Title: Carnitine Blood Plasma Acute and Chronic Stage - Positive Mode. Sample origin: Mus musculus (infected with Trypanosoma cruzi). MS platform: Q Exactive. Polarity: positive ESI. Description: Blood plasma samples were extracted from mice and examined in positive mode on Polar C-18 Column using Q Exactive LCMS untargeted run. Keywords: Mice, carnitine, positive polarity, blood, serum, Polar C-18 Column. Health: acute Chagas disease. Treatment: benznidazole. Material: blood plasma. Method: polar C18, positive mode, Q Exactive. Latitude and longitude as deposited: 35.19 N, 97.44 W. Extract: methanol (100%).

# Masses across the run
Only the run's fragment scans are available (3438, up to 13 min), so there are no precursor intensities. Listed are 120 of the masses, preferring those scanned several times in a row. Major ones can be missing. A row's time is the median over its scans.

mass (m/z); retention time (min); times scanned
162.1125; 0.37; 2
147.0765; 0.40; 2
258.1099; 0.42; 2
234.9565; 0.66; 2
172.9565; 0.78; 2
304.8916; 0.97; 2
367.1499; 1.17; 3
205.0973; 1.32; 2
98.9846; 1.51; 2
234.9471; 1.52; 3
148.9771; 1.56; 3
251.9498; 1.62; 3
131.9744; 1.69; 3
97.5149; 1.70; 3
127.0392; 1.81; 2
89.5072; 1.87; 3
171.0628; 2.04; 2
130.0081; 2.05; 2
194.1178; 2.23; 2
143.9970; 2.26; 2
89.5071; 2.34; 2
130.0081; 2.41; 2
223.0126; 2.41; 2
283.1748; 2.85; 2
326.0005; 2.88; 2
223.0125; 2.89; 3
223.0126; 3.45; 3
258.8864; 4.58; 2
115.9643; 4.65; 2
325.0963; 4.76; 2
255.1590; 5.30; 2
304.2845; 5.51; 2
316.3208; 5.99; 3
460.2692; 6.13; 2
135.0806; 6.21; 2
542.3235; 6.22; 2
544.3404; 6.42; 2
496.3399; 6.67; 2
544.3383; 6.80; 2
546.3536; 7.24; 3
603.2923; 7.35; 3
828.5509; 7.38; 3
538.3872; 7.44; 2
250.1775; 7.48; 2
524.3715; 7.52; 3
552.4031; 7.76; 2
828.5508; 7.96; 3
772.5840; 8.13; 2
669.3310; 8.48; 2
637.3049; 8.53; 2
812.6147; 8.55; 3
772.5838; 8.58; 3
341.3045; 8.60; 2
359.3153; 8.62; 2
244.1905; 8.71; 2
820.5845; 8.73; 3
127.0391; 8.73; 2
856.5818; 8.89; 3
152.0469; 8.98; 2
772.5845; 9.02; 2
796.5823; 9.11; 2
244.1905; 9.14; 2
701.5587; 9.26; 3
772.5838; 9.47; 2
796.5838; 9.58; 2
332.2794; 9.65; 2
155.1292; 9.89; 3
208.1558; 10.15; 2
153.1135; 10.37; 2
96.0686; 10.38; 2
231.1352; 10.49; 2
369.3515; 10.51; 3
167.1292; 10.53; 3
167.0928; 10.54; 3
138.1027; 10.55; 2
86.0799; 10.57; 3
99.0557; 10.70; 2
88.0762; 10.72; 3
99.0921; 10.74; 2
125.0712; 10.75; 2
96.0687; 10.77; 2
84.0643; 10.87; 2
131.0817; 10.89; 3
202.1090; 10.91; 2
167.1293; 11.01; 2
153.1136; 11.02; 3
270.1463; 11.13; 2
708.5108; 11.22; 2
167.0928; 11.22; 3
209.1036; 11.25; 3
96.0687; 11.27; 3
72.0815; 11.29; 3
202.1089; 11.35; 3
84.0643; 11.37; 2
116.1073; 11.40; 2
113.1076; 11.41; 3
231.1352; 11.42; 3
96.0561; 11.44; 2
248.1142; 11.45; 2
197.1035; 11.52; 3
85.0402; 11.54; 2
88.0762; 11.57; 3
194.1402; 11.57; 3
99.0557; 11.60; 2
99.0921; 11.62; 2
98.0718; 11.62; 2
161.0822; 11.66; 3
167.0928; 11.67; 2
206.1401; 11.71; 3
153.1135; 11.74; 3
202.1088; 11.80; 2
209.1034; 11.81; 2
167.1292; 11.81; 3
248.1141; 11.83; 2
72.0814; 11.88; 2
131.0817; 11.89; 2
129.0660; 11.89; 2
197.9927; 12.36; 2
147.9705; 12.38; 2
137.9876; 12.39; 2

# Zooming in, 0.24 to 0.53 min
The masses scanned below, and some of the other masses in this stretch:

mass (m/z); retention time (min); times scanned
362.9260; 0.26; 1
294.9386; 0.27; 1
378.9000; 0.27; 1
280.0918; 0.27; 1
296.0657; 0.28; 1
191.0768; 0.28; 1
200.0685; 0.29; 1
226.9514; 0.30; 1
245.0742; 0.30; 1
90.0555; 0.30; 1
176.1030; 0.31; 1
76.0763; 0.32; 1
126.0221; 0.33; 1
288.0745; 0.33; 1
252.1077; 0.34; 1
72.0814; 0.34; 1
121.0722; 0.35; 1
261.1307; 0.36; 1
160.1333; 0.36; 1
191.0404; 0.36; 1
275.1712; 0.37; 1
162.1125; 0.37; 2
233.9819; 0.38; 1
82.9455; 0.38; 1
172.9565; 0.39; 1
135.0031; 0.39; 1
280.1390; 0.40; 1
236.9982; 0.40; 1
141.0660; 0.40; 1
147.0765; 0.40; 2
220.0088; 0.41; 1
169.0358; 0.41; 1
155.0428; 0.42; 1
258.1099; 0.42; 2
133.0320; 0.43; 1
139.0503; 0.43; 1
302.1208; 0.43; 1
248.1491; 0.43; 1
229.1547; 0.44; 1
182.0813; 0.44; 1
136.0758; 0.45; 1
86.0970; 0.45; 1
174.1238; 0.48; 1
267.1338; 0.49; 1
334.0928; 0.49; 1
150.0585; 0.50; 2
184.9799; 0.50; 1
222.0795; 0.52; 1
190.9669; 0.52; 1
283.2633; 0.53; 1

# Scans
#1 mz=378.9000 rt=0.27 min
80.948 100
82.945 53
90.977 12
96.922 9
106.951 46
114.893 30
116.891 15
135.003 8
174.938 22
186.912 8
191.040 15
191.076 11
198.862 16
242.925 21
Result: Likely inorganic or metal-containing ion.

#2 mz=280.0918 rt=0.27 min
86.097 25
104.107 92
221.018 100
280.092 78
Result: Putatively Glycero-3-phosphocholine (C8H20NO6P, [M+Na]+): C(C[N+](C)(C)C)OP(=O)([O-])OCC(O)CO.
Peak assignments: 86.097 C5H12N+ (C3H8NaO6P lost) | 104.107 C5H14NO+ choline | 221.018 C5H11NaO6P+ (*CCOP(=O)([O-])OCC(O)CO) | 280.092 C8H20NNaO6P+ (precursor)

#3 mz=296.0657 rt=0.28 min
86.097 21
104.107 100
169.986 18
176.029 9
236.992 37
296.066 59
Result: Elutes with scan 2, and together they fit one molecule, C8H20NO6P, as [M+Na]+ there and [M+K]+ here. Likely Glycero-3-phosphocholine, C[N+](C)(C)CCOP(=O)([O-])OCC(O)CO (C8H20NO6P, [M+K]+).
Possible structures for C8H20NO6P [M+K]+ (probability): 79% Glycero-3-phosphocholine, C[N+](C)(C)CCOP(=O)([O-])OCC(O)CO | 21% not listed
Peak assignments: 86.097 C5H12N+ | 104.107 C5H14NO+ choline | 236.992 C5H11KO6P+ (*CCOP(=O)([O-])OCC(O)CO) | 296.066 C8H20KNO6P+ (precursor)

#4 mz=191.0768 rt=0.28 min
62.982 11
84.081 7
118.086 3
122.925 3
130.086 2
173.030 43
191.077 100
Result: No annotation.

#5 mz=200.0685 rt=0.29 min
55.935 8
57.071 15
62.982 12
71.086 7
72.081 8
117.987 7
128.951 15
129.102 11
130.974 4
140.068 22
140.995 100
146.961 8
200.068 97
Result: Ion C7H15KNO3+, likely [M+K]+ of C7H15NO3; structure open. Another ion of the same compound would help confirm this.
Peak assignments: 57.071 C4H9+ (C3H6KNO3 lost) | 71.086 C5H11+ (C2H4KNO3 lost) | 72.081 C4H10N+ (C3H5KO3 lost) | 140.995 C4H6KO3+ (C3H9N lost) | 200.068 C7H15KNO3+ (precursor)

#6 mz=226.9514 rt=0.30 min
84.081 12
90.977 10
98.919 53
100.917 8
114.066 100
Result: Likely salt cluster ion. A better scan would help confirm this.

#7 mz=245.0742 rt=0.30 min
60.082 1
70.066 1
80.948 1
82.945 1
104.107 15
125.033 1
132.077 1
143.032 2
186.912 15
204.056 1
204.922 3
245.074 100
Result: Not annotated.

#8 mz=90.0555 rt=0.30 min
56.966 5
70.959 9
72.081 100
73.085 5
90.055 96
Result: The ion is C3H8NO2+. A better scan would help confirm this.

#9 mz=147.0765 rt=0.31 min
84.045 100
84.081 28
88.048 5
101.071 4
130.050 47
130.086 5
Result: C5H10N2O3, seen as [M+H]+. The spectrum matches Glutamine, N=C(O)CCC(N)C(=O)O (MSI level 2). Compound class: Organic acids and derivatives / Carboxylic acids and derivatives.
Peak assignments: 84.045 C4H6NO+ (CH5NO2 lost) | 101.071 C4H9N2O+ (CH2O2 lost) | 130.050 C5H8NO3+ (NH3 lost)

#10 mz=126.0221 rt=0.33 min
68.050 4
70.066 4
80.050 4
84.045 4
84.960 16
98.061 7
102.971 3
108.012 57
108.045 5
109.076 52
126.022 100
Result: Best structure, with high confidence: Taurine, NCCS(=O)(=O)O (C2H7NO3S, [M+H]+).

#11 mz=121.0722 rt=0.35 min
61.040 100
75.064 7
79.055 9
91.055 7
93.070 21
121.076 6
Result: Ion formula probably C2H9N4O2+.

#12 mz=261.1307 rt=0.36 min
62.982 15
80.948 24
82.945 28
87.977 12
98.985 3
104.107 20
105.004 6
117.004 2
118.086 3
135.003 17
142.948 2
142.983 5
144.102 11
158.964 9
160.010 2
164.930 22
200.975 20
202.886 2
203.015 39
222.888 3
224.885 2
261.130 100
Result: The ion is C10H22NaO6+. Another ion of the same compound would help confirm this. Some main peaks are unassigned, so the spectrum may be mixed.

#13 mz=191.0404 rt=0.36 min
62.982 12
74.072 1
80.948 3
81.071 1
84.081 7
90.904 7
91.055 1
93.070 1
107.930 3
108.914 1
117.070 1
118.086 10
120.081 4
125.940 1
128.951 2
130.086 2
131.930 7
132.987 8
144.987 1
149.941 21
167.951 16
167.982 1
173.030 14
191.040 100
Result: Comes out with scan 9, and together they fit one molecule, C5H10N2O3, as [M+H]+ there and [M+2Na-H]+ here. Going by this scan only: Losses from the precursor: H2O to 173.030. Low-mass fragments fit 117.070 C9H9+.

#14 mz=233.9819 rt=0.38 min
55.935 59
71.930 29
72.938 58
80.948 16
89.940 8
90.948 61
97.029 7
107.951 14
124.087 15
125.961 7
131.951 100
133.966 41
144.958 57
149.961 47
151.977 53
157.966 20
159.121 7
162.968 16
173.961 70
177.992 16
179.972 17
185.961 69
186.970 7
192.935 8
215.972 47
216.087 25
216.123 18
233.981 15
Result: Likely inorganic or metal-containing ion.

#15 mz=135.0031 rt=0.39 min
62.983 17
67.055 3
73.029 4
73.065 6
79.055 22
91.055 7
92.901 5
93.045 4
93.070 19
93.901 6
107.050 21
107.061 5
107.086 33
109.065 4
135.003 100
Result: Unknown.

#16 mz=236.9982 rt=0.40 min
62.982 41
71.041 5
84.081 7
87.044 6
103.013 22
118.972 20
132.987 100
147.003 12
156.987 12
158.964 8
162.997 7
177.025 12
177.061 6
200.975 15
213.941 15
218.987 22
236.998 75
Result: Likely inorganic or metal-containing ion. A better scan would help confirm this.

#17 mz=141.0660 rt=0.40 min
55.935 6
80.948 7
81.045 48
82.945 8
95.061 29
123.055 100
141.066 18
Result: [M+H]+ of C6H8N2O2; best candidate, uncertain: imidazole propionate, O=C(O)CCc1c[nH]cn1. Class: Azoles.
Possible structures for C6H8N2O2 [M+H]+ (probability): 53% imidazole propionate, O=C(O)CCc1c[nH]cn1 | 5% 2-(1,2-dihydropyrazin-2-yl)acetic acid, O=C(O)CC1C=NC=CN1 | 42% not listed
Peak assignments: 81.045 C4H5N2+ (C2H4O2 lost) | 95.061 C5H7N2+ (CH2O2 lost) | 123.055 C6H7N2O+ (H2O lost) | 141.066 C6H9N2O2+ (precursor)

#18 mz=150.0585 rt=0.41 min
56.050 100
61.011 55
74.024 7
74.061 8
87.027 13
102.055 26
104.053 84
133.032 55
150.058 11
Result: [M+H]+, C5H11NO2S, CSCCC(N)C(=O)O, Methionine [level 2].
Peak assignments: 56.050 C3H6N+ (C2H6O2S lost) | 61.011 C2H5S+ (C3H7NO2 lost) | 74.024 C2H4NO2+ (C3H8S lost) | 74.061 C3H8NO+ (C2H4OS lost) | 87.027 C4H7S+ (CH5NO2 lost) | 102.055 C4H8NO2+ (CH4S lost) | 104.053 C4H10NS+ (CH2O2 lost) | 133.032 C5H9O2S+ (NH3 lost) | 150.058 C5H12NO2S+ (precursor)

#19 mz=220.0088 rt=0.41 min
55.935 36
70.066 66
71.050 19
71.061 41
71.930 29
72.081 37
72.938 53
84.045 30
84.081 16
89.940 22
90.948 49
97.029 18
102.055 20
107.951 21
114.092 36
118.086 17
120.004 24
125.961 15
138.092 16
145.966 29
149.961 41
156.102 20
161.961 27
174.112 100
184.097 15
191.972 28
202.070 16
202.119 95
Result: Likely iron adduct ion: FeC6H14NO2S+.

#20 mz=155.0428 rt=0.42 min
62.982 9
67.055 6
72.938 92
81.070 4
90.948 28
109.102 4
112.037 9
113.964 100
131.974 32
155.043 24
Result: Ion formula probably C4H8N2NaO3+. Some main peaks are unassigned, so the spectrum may be mixed.

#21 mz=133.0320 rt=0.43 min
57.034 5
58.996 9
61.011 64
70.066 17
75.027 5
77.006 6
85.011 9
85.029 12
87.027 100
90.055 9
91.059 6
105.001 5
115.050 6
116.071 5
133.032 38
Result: Appears at about the same time as scan 18, and together they fit one molecule, C5H11NO2S, as [M+H]+ there and [M+H-NH3]+ here. Going by this scan only: Losses from the precursor: CH2O2 to 87.027, CH4S to 85.029. Low-mass fragments fit 85.029 C4H5O2+, 57.034 C3H5O+.

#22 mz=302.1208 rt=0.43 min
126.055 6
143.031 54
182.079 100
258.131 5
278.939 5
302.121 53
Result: Ion C11H21NNaO7+, likely [M+Na]+ of C11H21NO7; structure open. A better scan would help confirm this.
Possible structures for C11H21NO7 [M+Na]+ (probability): 11% CC(C)C(NC(C=O)C(O)C(O)C(O)CO)C(=O)O | 4% N-(1-deoxy-fructopyranos-1-yl)-valine betaine, CC(C)C(NCC1(O)OCC(O)C(O)C1O)C(=O)O | 85% not listed
Peak assignments: 126.055 C6H8NO2+ | 143.031 C4H8NaO4+ (C7H13NO3 lost) | 182.079 C7H13NNaO3+ (C4H8O4 lost) | 258.131 C10H21NNaO5+ (CO2 lost) | 302.121 C11H21NNaO7+ (precursor)

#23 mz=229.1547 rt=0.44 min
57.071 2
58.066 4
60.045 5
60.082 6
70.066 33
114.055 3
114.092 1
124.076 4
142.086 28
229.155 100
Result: [M]+ of C11H21N2O3; best candidate, uncertain: Tmap, CC(C(=O)N1CCCC1C(=O)[O-])[N+](C)(C)C. Class: Carboxylic acids and derivatives.
Possible structures for C11H20N2O3 [M]+ (probability): 69% Tmap, CC(C(=O)N1CCCC1C(=O)[O-])[N+](C)(C)C | 31% not listed
Peak assignments: 57.071 C4H9+ (C7H12N2O3 lost) | 58.066 C3H8N+ (C8H13NO3 lost) | 60.045 C2H6NO+ (C9H15NO2 lost) | 60.082 C3H10N+ (C8H11NO3 lost) | 70.066 C4H8N+ (C7H13NO3 lost) | 114.055 C5H8NO2+ (C6H13NO lost) | 114.092 C6H12NO+ (C5H9NO2 lost) | 124.076 C7H10NO+ (C4H11NO2 lost) | 142.086 C7H12NO2+ (C4H9NO lost) | 229.155 C11H21N2O3+ (precursor)

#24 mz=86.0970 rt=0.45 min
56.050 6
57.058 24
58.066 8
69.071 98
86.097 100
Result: Ion C5H12N+, likely [M+H]+ of C5H11N; structure open.
Peak assignments: 56.050 C3H6N+ (C2H6 lost) | 58.066 C3H8N+ (C2H4 lost) | 69.071 C5H9+ (NH3 lost) | 86.097 C5H12N+ (precursor)

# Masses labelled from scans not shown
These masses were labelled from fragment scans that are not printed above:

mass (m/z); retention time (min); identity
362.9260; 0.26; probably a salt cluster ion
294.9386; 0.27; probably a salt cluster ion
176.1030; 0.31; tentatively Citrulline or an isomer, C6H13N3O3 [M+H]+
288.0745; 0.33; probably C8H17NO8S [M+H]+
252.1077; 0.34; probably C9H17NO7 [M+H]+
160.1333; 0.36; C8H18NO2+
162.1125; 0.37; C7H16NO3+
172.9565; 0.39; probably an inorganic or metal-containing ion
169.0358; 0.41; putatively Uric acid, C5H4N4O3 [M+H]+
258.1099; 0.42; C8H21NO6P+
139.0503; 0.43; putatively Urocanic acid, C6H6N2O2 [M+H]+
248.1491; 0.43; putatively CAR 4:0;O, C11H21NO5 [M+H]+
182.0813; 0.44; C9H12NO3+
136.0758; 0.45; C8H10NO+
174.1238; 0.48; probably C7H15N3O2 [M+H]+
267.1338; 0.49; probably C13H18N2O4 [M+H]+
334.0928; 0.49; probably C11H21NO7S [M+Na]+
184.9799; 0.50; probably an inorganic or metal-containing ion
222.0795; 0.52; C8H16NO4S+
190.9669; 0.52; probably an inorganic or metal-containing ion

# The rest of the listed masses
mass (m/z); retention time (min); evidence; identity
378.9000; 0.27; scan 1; probably an inorganic or metal-containing ion
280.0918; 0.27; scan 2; putatively Glycero-3-phosphocholine, C8H20NO6P [M+Na]+
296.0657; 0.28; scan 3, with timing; probably [M+K]+ of the molecule that gives 280.0918 (putatively Glycero-3-phosphocholine)
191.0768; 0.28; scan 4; unlabelled
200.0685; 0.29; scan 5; probably C7H15NO3 [M+K]+
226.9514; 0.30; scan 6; probably a salt cluster ion
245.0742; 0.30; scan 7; unlabelled
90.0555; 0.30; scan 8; probably C3H8NO2+
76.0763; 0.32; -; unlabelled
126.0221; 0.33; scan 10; likely Taurine, C2H7NO3S [M+H]+
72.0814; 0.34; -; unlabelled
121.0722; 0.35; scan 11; tentatively C2H9N4O2+
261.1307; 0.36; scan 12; probably C10H22NaO6+ (the spectrum may be mixed)
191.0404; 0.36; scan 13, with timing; probably [M+2Na-H]+ of the molecule that gives 147.0765 (putatively Glutamine)
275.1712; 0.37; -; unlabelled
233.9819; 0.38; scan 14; probably an inorganic or metal-containing ion
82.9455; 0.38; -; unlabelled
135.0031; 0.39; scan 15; unlabelled
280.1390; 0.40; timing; probably [M+H]+ of the molecule that gives 302.1208 (C11H21NO7)
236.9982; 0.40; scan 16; probably an inorganic or metal-containing ion
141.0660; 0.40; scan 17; tentatively imidazole propionate, C6H8N2O2 [M+H]+
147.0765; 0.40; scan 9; putatively Glutamine, C5H10N2O3 [M+H]+
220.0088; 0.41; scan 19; probably an iron adduct ion
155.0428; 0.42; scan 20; tentatively C4H8N2NaO3+ (the spectrum may be mixed)
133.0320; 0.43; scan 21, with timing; probably [M+H-NH3]+ of the molecule that gives 150.0585 (putatively Methionine)
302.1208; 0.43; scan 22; probably C11H21NO7 [M+Na]+
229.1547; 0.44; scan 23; tentatively Tmap, C11H21N2O3 [M]+
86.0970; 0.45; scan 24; probably C5H11N [M+H]+
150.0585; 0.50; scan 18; putatively Methionine, C5H11NO2S [M+H]+
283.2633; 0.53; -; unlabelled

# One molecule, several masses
- At 0.27 min, 2 masses probably come from one molecule, putatively Glycero-3-phosphocholine (C8H20NO6P): 280.0918 [M+Na]+ and 296.0657 [M+K]+.
- At 0.40 min, 2 masses probably come from one molecule, putatively Glutamine (C5H10N2O3): 147.0765 [M+H]+ and 191.0404 [M+2Na-H]+.
- At 0.43 min, 2 masses probably come from one molecule, C11H21NO7: 302.1208 [M+Na]+ and 280.1390 [M+H]+.
- At 0.50 min, 2 masses probably come from one molecule, putatively Methionine (C5H11NO2S): 150.0585 [M+H]+ and 133.0320 [M+H-NH3]+.